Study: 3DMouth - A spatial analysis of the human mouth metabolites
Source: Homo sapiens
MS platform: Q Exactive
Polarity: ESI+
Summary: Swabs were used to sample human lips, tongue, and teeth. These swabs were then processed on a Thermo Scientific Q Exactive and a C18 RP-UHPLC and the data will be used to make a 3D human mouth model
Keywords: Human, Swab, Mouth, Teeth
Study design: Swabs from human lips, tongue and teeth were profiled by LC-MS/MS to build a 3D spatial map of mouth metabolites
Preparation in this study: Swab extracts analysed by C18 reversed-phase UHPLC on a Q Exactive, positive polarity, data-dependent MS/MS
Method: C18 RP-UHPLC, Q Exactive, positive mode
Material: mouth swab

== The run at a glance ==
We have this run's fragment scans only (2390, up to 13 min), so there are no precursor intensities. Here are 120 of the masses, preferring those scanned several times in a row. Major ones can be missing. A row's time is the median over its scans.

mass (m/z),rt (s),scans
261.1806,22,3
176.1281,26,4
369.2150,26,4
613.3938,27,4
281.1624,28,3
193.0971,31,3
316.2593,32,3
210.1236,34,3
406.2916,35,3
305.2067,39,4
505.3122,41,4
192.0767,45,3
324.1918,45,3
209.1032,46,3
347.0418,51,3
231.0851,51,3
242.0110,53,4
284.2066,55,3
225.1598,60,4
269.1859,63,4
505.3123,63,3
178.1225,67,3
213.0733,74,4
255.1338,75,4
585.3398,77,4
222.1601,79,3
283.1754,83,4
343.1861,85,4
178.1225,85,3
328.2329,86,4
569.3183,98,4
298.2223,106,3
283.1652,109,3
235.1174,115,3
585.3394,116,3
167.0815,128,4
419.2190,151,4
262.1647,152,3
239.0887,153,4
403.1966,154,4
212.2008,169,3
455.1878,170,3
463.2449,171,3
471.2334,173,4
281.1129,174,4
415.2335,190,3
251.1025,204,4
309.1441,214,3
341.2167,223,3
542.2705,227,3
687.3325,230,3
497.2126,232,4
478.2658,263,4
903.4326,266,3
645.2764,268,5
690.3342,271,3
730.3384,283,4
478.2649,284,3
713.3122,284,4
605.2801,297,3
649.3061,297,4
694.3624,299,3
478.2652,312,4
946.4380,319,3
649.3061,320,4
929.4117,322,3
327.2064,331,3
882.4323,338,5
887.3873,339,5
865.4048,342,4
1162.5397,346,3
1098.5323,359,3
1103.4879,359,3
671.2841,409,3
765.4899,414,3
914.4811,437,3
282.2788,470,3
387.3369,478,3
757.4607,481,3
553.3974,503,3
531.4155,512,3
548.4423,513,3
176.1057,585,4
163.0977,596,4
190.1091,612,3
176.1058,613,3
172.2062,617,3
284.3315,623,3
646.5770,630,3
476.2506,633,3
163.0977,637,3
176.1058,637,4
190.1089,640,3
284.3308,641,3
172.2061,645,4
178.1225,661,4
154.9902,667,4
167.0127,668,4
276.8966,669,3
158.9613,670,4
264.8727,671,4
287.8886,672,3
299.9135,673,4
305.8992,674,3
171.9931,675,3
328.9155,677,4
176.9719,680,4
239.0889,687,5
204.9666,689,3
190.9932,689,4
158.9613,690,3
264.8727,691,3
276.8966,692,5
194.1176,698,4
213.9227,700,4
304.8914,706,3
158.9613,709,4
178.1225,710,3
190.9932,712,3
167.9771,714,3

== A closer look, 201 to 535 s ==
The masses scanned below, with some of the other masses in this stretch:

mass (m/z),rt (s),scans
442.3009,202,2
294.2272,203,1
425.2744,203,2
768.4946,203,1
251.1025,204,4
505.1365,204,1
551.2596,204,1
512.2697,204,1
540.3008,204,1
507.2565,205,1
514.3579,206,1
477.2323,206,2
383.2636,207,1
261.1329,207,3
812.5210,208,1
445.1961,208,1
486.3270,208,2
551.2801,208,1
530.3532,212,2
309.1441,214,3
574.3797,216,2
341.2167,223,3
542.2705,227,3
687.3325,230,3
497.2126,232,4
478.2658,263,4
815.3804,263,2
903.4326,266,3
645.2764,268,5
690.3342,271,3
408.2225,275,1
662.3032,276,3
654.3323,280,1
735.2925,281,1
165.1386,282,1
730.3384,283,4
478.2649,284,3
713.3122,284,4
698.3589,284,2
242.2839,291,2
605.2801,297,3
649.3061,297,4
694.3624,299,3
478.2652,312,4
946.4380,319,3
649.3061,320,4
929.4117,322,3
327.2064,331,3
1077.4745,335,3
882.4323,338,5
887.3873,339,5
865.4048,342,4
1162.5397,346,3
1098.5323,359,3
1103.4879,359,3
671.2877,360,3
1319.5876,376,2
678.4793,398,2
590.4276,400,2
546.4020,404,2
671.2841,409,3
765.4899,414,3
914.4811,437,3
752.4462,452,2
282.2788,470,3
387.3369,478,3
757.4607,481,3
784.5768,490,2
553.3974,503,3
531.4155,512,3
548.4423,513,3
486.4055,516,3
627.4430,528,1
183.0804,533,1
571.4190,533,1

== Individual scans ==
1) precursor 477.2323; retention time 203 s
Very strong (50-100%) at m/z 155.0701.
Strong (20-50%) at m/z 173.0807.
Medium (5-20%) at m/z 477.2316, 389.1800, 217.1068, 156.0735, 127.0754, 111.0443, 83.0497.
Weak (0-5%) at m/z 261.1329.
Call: Ion C22H37O11+, likely [M+H]+ of C22H36O11; structure open.
Ranked candidates for C22H36O11 [M+H]+:
O=C1CCCCC(=O)OCCOCCOC(=O)CCCCC(=O)OCCOCCOCCO1 (in silico) (0.20)
something else (0.80)
Peak formulas, by exact mass:
83.0497 C5H7O+
111.0443 C6H7O2+
127.0754 C7H11O2+
173.0807 C8H13O4+
217.1068 C10H17O5+
261.1329 C12H21O6+
389.1800 C18H29O9+
477.2316 precursor

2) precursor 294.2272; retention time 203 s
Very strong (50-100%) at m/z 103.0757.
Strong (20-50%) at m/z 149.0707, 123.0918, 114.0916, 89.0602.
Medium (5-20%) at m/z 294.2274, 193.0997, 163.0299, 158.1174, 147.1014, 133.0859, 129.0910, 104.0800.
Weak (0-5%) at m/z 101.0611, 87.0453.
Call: Tentative composition C14H32NO5+.
Peak formulas, by exact mass:
87.0453 C4H7O2+
89.0602 C4H9O2+
101.0611 C5H9O2+
103.0757 C5H11O2+
114.0916 C6H12NO+
129.0910 C7H13O2+
133.0859 C6H13O3+
147.1014 C7H15O3+
158.1174 C8H16NO2+
294.2274 precursor

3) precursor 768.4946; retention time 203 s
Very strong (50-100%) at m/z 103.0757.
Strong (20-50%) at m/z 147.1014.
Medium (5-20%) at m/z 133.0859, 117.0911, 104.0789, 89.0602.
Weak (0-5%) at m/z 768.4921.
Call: Tentatively COCCOCCOCCOCCOCCOCCOCCOCCOCCOCCOCCOCCOCCOCCOCCOCCOC (C34H70O17, [M+NH4]+).
Ranked candidates for C34H70O17 [M+NH4]+:
COCCOCCOCCOCCOCCOCCOCCOCCOCCOCCOCCOCCOCCOCCOCCOCCOC (0.64)
something else (0.36)
Peak formulas, by exact mass:
89.0602 C4H9O2+
103.0757 C5H11O2+
117.0911 C6H13O2+
133.0859 C6H13O3+
147.1014 C7H15O3+
768.4921 precursor

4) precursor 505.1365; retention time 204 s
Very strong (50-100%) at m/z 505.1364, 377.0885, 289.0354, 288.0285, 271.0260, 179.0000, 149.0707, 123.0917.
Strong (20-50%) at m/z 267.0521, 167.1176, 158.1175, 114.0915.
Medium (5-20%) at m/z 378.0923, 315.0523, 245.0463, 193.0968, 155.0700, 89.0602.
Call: Fragments with one fitting formula: 89.0602 C4H9O2+. Often a marker: 89.0602 (polyethylene glycol unit); isomers are possible.

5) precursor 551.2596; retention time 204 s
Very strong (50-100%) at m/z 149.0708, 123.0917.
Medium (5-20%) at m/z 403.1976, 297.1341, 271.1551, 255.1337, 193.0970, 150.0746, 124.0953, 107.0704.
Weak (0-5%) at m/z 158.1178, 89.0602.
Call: Fragments with one fitting formula: 123.0917 C7H11N2+, 107.0704 C4H11O3+.

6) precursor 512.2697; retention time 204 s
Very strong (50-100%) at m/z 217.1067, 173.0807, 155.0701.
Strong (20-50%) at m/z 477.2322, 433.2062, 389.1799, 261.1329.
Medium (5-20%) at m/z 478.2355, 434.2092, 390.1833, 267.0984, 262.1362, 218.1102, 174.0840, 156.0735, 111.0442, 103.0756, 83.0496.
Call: Tentative composition C22H42NO12+.
Ranked candidates for C22H38O12 [M+NH4]+:
O=C(CCCCC(=O)OCCOC(=O)CCCCC(=O)OCCOCCO)OCCOCCO (in silico) (0.15)
something else (0.85)
Peak formulas, by exact mass:
83.0496 C5H7O+
103.0756 C5H11O2+
111.0442 C6H7O2+
173.0807 C8H13O4+
217.1067 C10H17O5+
261.1329 C12H21O6+
433.2062 C20H33O10+
477.2322 C22H37O11+

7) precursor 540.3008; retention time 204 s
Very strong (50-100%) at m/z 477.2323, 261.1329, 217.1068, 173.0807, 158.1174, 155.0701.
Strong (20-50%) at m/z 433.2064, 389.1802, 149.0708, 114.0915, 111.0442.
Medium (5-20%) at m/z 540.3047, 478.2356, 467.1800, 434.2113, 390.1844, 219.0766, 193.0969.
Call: Tentative composition C24H46NO12+.
Peak formulas, by exact mass:
111.0442 C6H7O2+
158.1174 C8H16NO2+
173.0807 C8H13O4+
217.1068 C10H17O5+
261.1329 C12H21O6+
477.2323 C22H37O11+
540.3047 precursor

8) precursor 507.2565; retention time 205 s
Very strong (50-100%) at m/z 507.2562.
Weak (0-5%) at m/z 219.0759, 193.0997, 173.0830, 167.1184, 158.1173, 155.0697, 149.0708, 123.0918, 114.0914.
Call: Composition C22H44KO10+; not identified further. This ion alone may not settle the call.

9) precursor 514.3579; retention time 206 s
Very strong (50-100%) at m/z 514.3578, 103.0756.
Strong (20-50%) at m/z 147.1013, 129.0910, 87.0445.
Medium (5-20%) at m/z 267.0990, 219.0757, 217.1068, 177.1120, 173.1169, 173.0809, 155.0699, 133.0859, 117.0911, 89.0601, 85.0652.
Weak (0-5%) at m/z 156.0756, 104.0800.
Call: Fragments with one fitting formula: 89.0601 C4H9O2+, 87.0445 C4H7O2+. Often a marker: 89.0601 (polyethylene glycol unit); isomers are possible.

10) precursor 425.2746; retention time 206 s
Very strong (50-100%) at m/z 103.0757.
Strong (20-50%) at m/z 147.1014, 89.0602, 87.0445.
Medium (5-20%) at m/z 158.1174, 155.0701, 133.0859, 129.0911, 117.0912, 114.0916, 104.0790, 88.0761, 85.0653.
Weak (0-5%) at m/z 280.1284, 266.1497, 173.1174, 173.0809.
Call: Ion C20H41O9+, likely [M+H]+ of C20H40O9; structure open.
Peak formulas, by exact mass:
85.0653 C5H9O+
87.0445 C4H7O2+
89.0602 C4H9O2+
103.0757 C5H11O2+
117.0912 C6H13O2+
129.0911 C7H13O2+
133.0859 C6H13O3+
147.1014 C7H15O3+
173.0809 C8H13O4+
173.1174 C9H17O3+

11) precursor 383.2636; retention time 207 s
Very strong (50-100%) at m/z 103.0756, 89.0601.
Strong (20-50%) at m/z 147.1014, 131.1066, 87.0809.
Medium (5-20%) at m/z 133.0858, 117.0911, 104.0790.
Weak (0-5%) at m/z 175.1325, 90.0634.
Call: Tentatively CCCOCCOCCOCCOCCOCCOCCOCCOC (C18H38O8, [M+H]+). Class: Organooxygen compounds.
Ranked candidates for C18H38O8 [M+H]+:
CCCOCCOCCOCCOCCOCCOCCOCCOC (0.52)
COCCOCCOCCOCCOCCOCCOCCOC(C)C (0.13)
something else (0.35)
Peak formulas, by exact mass:
87.0809 C5H11O+
89.0601 C4H9O2+
103.0756 C5H11O2+
117.0911 C6H13O2+
131.1066 C7H15O2+
133.0858 C6H13O3+
147.1014 C7H15O3+
175.1325 C9H19O3+

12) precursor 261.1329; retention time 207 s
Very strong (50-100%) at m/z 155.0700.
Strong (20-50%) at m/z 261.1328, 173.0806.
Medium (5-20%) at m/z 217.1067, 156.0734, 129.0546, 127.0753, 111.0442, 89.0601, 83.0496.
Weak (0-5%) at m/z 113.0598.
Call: Likely magnesium adduct ion: MgC12H19N3O2+.

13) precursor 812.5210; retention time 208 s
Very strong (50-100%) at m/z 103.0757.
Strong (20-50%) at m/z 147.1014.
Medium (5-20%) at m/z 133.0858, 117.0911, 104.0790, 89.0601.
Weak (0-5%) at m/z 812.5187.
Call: Tentatively COCCOCCOCCOCCOCCOCCOCCOCCOCCOCCOCCOCCOCCOCCOCCOCCOCCOC (C36H74O18, [M+NH4]+).
Ranked candidates for C36H74O18 [M+NH4]+:
COCCOCCOCCOCCOCCOCCOCCOCCOCCOCCOCCOCCOCCOCCOCCOCCOCCOC (0.58)
COCCOCCOCCOCCOCCOCC(COCCOCCOCCOCCOCCOC)OCCOCCOCCOCCOCCOC (0.05)
something else (0.37)
Peak formulas, by exact mass:
89.0601 C4H9O2+
103.0757 C5H11O2+
117.0911 C6H13O2+
133.0858 C6H13O3+
147.1014 C7H15O3+
812.5187 precursor

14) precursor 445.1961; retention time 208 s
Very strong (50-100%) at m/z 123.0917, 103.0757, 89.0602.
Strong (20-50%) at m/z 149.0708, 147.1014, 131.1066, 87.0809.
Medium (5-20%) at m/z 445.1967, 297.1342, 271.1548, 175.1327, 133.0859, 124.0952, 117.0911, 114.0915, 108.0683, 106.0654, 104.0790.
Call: Fragments with one fitting formula: 123.0917 C7H11N2+, 106.0654 C7H8N+, 89.0602 C4H9O2+. Often a marker: 89.0602 (polyethylene glycol unit); isomers are possible.

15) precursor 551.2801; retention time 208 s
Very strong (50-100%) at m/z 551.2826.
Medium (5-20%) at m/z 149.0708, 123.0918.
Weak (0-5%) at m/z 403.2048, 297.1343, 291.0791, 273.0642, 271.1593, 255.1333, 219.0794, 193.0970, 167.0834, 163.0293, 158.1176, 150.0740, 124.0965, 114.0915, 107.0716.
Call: Tentative composition C24H48KO11+. This ion alone may not settle the call.

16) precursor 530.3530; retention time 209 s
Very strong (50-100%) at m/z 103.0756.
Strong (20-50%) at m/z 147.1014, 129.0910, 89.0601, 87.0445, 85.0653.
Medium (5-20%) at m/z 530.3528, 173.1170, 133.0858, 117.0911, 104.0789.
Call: Tentatively C=CCOCCOCCOCCOCCOCCOCCOCCOCCOCCOCCOC (C24H48O11, [M+NH4]+). Class: Organooxygen compounds.
Ranked candidates for C24H48O11 [M+NH4]+:
C=CCOCCOCCOCCOCCOCCOCCOCCOCCOCCOCCOC (0.53)
C=COCCCOCCOCCOCCOCCOCCOCCOCCOCCOCCOC (0.03)
something else (0.44)
Peak formulas, by exact mass:
85.0653 C5H9O+
87.0445 C4H7O2+
89.0601 C4H9O2+
103.0756 C5H11O2+
117.0911 C6H13O2+
129.0910 C7H13O2+
133.0858 C6H13O3+
147.1014 C7H15O3+
173.1170 C9H17O3+
530.3528 precursor

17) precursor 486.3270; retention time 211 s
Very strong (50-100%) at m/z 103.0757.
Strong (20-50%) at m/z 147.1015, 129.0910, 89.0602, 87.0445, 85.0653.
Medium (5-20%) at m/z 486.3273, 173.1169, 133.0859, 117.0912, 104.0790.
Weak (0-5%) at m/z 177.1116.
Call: Tentatively C=CCOCCOCCOCCOCCOCCOCCOCCOCCOCCOC (C22H44O10, [M+NH4]+).
Ranked candidates for C22H44O10 [M+NH4]+:
C=CCOCCOCCOCCOCCOCCOCCOCCOCCOCCOC (0.61)
something else (0.39)
Peak formulas, by exact mass:
85.0653 C5H9O+
87.0445 C4H7O2+
89.0602 C4H9O2+
103.0757 C5H11O2+
117.0912 C6H13O2+
129.0910 C7H13O2+
133.0859 C6H13O3+
147.1015 C7H15O3+
173.1169 C9H17O3+
177.1116 C8H17O4+
486.3273 precursor

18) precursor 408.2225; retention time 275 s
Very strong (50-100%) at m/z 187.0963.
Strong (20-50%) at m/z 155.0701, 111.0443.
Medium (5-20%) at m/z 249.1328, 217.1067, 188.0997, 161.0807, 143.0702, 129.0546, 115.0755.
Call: Ion C18H34NO9+, likely [M+NH4]+ of C18H30O9; structure open.
Ranked candidates for C18H30O9 [M+NH4]+:
COC(=O)CCCCC(=O)OCCOCCOC(=O)CCCCC(=O)OC (in silico) (0.16)
CCCC(C(=O)OC)C(=O)OCCOCCOC(=O)C(CCC)C(=O)OC (0.05)
COC(=O)C(C(=O)OCCOCCOC(=O)C(C(=O)OC)C(C)C)C(C)C (0.05)
something else (0.74)
Peak formulas, by exact mass:
111.0443 C6H7O2+
115.0755 C6H11O2+
129.0546 C6H9O3+
143.0702 C7H11O3+
161.0807 C7H13O4+
187.0963 C9H15O4+
217.1067 C10H17O5+
249.1328 C11H21O6+

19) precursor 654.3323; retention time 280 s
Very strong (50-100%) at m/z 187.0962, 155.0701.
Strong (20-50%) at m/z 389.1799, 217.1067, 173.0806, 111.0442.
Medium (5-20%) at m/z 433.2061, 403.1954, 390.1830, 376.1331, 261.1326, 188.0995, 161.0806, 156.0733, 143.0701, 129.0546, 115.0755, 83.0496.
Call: Ion C29H52NO15+, likely [M+NH4]+ of C29H48O15; structure open.
Ranked candidates for C29H48O15 [M+NH4]+:
COC(=O)CCCCC(=O)OCCOCCOC(=O)CCCCC(=O)OCCOCCOC(=O)CCCCC(=O)OCCO (in silico) (0.12)
something else (0.88)
Peak formulas, by exact mass:
83.0496 C5H7O+
111.0442 C6H7O2+
115.0755 C6H11O2+
129.0546 C6H9O3+
143.0701 C7H11O3+
161.0806 C7H13O4+
173.0806 C8H13O4+
187.0962 C9H15O4+
217.1067 C10H17O5+
261.1326 C12H21O6+
389.1799 C18H29O9+
403.1954 C19H31O9+
433.2061 C20H33O10+

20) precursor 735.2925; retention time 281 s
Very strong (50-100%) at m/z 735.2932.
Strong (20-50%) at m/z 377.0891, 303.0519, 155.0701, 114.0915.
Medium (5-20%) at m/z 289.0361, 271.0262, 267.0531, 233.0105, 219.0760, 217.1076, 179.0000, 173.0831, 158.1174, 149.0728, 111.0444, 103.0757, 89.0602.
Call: C35H40FN8O9+ fits the precursor's mass; [M+H]+ of C35H39FN8O9. Structure not assigned.
Peak formulas, by exact mass:
103.0757 C5H11O2+
114.0915 C6H12NO+
158.1174 C8H16NO2+
735.2932 precursor

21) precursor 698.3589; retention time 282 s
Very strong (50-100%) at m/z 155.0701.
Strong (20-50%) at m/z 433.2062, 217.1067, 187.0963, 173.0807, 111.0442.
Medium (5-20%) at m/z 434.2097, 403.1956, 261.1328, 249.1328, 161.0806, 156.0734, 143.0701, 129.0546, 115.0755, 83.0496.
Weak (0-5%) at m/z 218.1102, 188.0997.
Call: Ion C31H56NO16+, likely [M+NH4]+ of C31H52O16; structure open.
Peak formulas, by exact mass:
83.0496 C5H7O+
111.0442 C6H7O2+
115.0755 C6H11O2+
129.0546 C6H9O3+
143.0701 C7H11O3+
161.0806 C7H13O4+
173.0807 C8H13O4+
187.0963 C9H15O4+
217.1067 C10H17O5+
249.1328 C11H21O6+
261.1328 C12H21O6+
403.1956 C19H31O9+
433.2062 C20H33O10+

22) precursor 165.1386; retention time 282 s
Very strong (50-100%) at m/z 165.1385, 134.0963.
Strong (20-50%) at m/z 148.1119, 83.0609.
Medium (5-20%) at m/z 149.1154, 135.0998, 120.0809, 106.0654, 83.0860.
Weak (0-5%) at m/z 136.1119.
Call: Ion C10H17N2+, likely [M+H]+ of C10H16N2; structure open.
Ranked candidates for C10H16N2 [M+H]+:
CNC=C(C#N)C1CCCCC1 (in silico) (0.06)
3-cyclohexyl-2-(methylamino)prop-2-enenitrile, CNC(C#N)=CC1CCCCC1 (0.04)
something else (0.90)
Peak formulas, by exact mass:
83.0609 C4H7N2+
83.0860 C6H11+
106.0654 C7H8N+
120.0809 C8H10N+
134.0963 C9H12N+
136.1119 C9H14N+
148.1119 C10H14N+
165.1385 precursor

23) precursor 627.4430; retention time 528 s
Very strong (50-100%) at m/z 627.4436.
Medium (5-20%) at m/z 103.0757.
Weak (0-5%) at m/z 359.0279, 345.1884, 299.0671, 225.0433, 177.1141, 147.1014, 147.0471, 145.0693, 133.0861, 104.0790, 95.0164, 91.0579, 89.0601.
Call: Tentative composition C33H64NaO9+.
Ranked candidates for C33H64O9 [M+Na]+:
CCCCCCCCC=CCCCCCCCC(=O)OCCOCCOCCOCCOCCOCCOCCOC (in silico) (0.15)
something else (0.85)
Peak formulas, by exact mass:
103.0757 C5H11O2+
147.1014 C7H15O3+
345.1884 C15H30NaO7+
627.4436 precursor

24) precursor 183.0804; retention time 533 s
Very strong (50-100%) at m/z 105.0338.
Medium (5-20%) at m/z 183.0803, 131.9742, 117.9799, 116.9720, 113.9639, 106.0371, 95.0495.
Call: [M+H]+ of C13H10O, probably Benzophenone, O=C(c1ccccc1)c1ccccc1. Class: Benzene and substituted derivatives.
Ranked candidates for C13H10O [M+H]+:
Benzophenone, O=C(c1ccccc1)c1ccccc1 (0.78)
something else (0.22)
Peak formulas, by exact mass:
95.0495 C6H7O+
105.0338 C7H5O+ benzoyl
183.0803 precursor

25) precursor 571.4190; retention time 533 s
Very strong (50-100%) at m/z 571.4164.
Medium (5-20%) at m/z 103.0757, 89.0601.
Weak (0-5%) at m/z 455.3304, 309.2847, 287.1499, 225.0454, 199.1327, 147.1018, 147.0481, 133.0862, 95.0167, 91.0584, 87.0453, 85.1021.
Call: Fragments with one fitting formula: 89.0601 C4H9O2+, 85.1021 C6H13+. Often a marker: 89.0601 (polyethylene glycol unit); isomers are possible.

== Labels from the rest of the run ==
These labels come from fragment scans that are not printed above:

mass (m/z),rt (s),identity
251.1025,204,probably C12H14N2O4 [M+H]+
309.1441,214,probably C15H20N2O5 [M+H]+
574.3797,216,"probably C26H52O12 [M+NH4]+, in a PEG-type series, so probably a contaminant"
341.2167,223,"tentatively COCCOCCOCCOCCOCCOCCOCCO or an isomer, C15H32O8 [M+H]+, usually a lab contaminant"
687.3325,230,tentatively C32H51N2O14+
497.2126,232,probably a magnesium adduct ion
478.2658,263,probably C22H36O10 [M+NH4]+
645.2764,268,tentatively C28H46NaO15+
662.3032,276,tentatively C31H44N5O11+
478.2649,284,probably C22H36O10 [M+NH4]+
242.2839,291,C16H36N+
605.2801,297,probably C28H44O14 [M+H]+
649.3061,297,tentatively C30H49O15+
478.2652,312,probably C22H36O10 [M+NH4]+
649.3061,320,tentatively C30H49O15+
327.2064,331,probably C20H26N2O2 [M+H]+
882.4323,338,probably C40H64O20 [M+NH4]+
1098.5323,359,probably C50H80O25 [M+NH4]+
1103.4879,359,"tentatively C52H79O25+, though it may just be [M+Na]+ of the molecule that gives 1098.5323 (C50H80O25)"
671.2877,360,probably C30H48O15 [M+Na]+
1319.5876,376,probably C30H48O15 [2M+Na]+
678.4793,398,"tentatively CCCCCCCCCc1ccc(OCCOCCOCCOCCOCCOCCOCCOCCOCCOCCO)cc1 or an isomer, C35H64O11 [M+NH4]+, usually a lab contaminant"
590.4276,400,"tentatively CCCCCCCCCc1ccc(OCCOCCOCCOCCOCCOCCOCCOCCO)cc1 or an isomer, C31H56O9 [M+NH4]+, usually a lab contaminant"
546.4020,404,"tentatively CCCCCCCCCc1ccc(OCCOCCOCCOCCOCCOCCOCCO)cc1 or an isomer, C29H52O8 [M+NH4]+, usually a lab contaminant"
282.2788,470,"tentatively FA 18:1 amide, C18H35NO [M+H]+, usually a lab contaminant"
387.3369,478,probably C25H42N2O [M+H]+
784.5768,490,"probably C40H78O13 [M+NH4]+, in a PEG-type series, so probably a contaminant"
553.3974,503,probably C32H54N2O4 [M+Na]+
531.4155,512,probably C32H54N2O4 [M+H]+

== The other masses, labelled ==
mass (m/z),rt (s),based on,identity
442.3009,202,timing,"probably [M+NH4]+ of the molecule that gives 425.2744 (C20H40O9), in a PEG-type series, so probably a contaminant"
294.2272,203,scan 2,"tentatively C14H32NO5+, in a PEG-type series, so probably a contaminant"
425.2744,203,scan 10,"probably C20H40O9 [M+H]+, in a PEG-type series, so probably a contaminant"
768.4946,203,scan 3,"tentatively COCCOCCOCCOCCOCCOCCOCCOCCOCCOCCOCCOCCOCCOCCOCCOCCOC, C34H70O17 [M+NH4]+, usually a lab contaminant"
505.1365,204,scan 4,no label
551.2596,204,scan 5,no label
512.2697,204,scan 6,tentatively C22H42NO12+
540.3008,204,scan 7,tentatively C24H46NO12+
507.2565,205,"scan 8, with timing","probably [M+K]+ of the molecule that gives 486.3270 (tentatively C=CCOCCOCCOCCOCCOCCOCCOCCOCCOCCOC), usually a lab contaminant"
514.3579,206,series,"probably a PEG-type polymer or detergent, in a series 44.026 Da apart in neutral mass"
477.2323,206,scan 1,probably C22H36O11 [M+H]+
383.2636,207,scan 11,"tentatively CCCOCCOCCOCCOCCOCCOCCOCCOC, C18H38O8 [M+H]+, usually a lab contaminant"
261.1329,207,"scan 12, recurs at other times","probably a magnesium adduct ion (perhaps background, or a peak's tail)"
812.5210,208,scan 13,"tentatively COCCOCCOCCOCCOCCOCCOCCOCCOCCOCCOCCOCCOCCOCCOCCOCCOCCOC, C36H74O18 [M+NH4]+, usually a lab contaminant"
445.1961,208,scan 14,no label
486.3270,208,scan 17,"tentatively C=CCOCCOCCOCCOCCOCCOCCOCCOCCOCCOC, C22H44O10 [M+NH4]+, usually a lab contaminant"
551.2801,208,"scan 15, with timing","probably [M+K]+ of the molecule that gives 530.3532 (tentatively C=CCOCCOCCOCCOCCOCCOCCOCCOCCOCCOCCOC), usually a lab contaminant"
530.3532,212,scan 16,"tentatively C=CCOCCOCCOCCOCCOCCOCCOCCOCCOCCOCCOC, C24H48O11 [M+NH4]+, usually a lab contaminant"
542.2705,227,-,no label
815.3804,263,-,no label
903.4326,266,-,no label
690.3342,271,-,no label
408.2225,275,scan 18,probably C18H30O9 [M+NH4]+
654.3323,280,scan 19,probably C29H48O15 [M+NH4]+
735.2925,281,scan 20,probably C35H39FN8O9 [M+H]+
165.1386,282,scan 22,probably C10H16N2 [M+H]+
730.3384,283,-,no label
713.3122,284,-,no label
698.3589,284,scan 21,probably C31H52O16 [M+NH4]+
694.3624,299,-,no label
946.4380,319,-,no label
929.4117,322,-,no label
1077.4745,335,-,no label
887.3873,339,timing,probably [M+Na]+ of the molecule that gives 882.4323 (C40H64O20)
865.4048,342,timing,probably [M+H]+ of the molecule that gives 882.4323 (C40H64O20)
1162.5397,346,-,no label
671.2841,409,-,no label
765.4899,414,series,"probably a PEG-type polymer or detergent, in a series 44.026 Da apart in neutral mass"
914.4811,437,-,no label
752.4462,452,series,"probably a PEG-type polymer or detergent, in a series 44.026 Da apart in neutral mass"
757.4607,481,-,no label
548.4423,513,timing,probably [M+NH4]+ of the molecule that gives 531.4155 (C32H54N2O4)
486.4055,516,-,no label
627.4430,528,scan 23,tentatively C33H64NaO9+
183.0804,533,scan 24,"likely Benzophenone, C13H10O [M+H]+, usually a lab contaminant"
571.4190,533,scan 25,no label

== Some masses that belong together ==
- At 203 s, 2 masses probably come from one molecule, C20H40O9, in a PEG-type series, so probably a contaminant: 425.2744 [M+H]+ and 442.3009 [M+NH4]+.
- At 208 s, 2 masses probably come from one molecule, tentatively C=CCOCCOCCOCCOCCOCCOCCOCCOCCOCCOC (C22H44O10), usually a lab contaminant: 486.3270 [M+NH4]+ and 507.2565 [M+K]+.
- At 212 s, 2 masses probably come from one molecule, tentatively C=CCOCCOCCOCCOCCOCCOCCOCCOCCOCCOCCOC (C24H48O11), usually a lab contaminant: 530.3532 [M+NH4]+ and 551.2801 [M+K]+.
- At 338 s, 3 masses probably come from one molecule, C40H64O20: 882.4323 [M+NH4]+, 865.4048 [M+H]+ and 887.3873 [M+Na]+.
- At 512 s, 2 masses probably come from one molecule, C32H54N2O4: 531.4155 [M+H]+ and 548.4423 [M+NH4]+.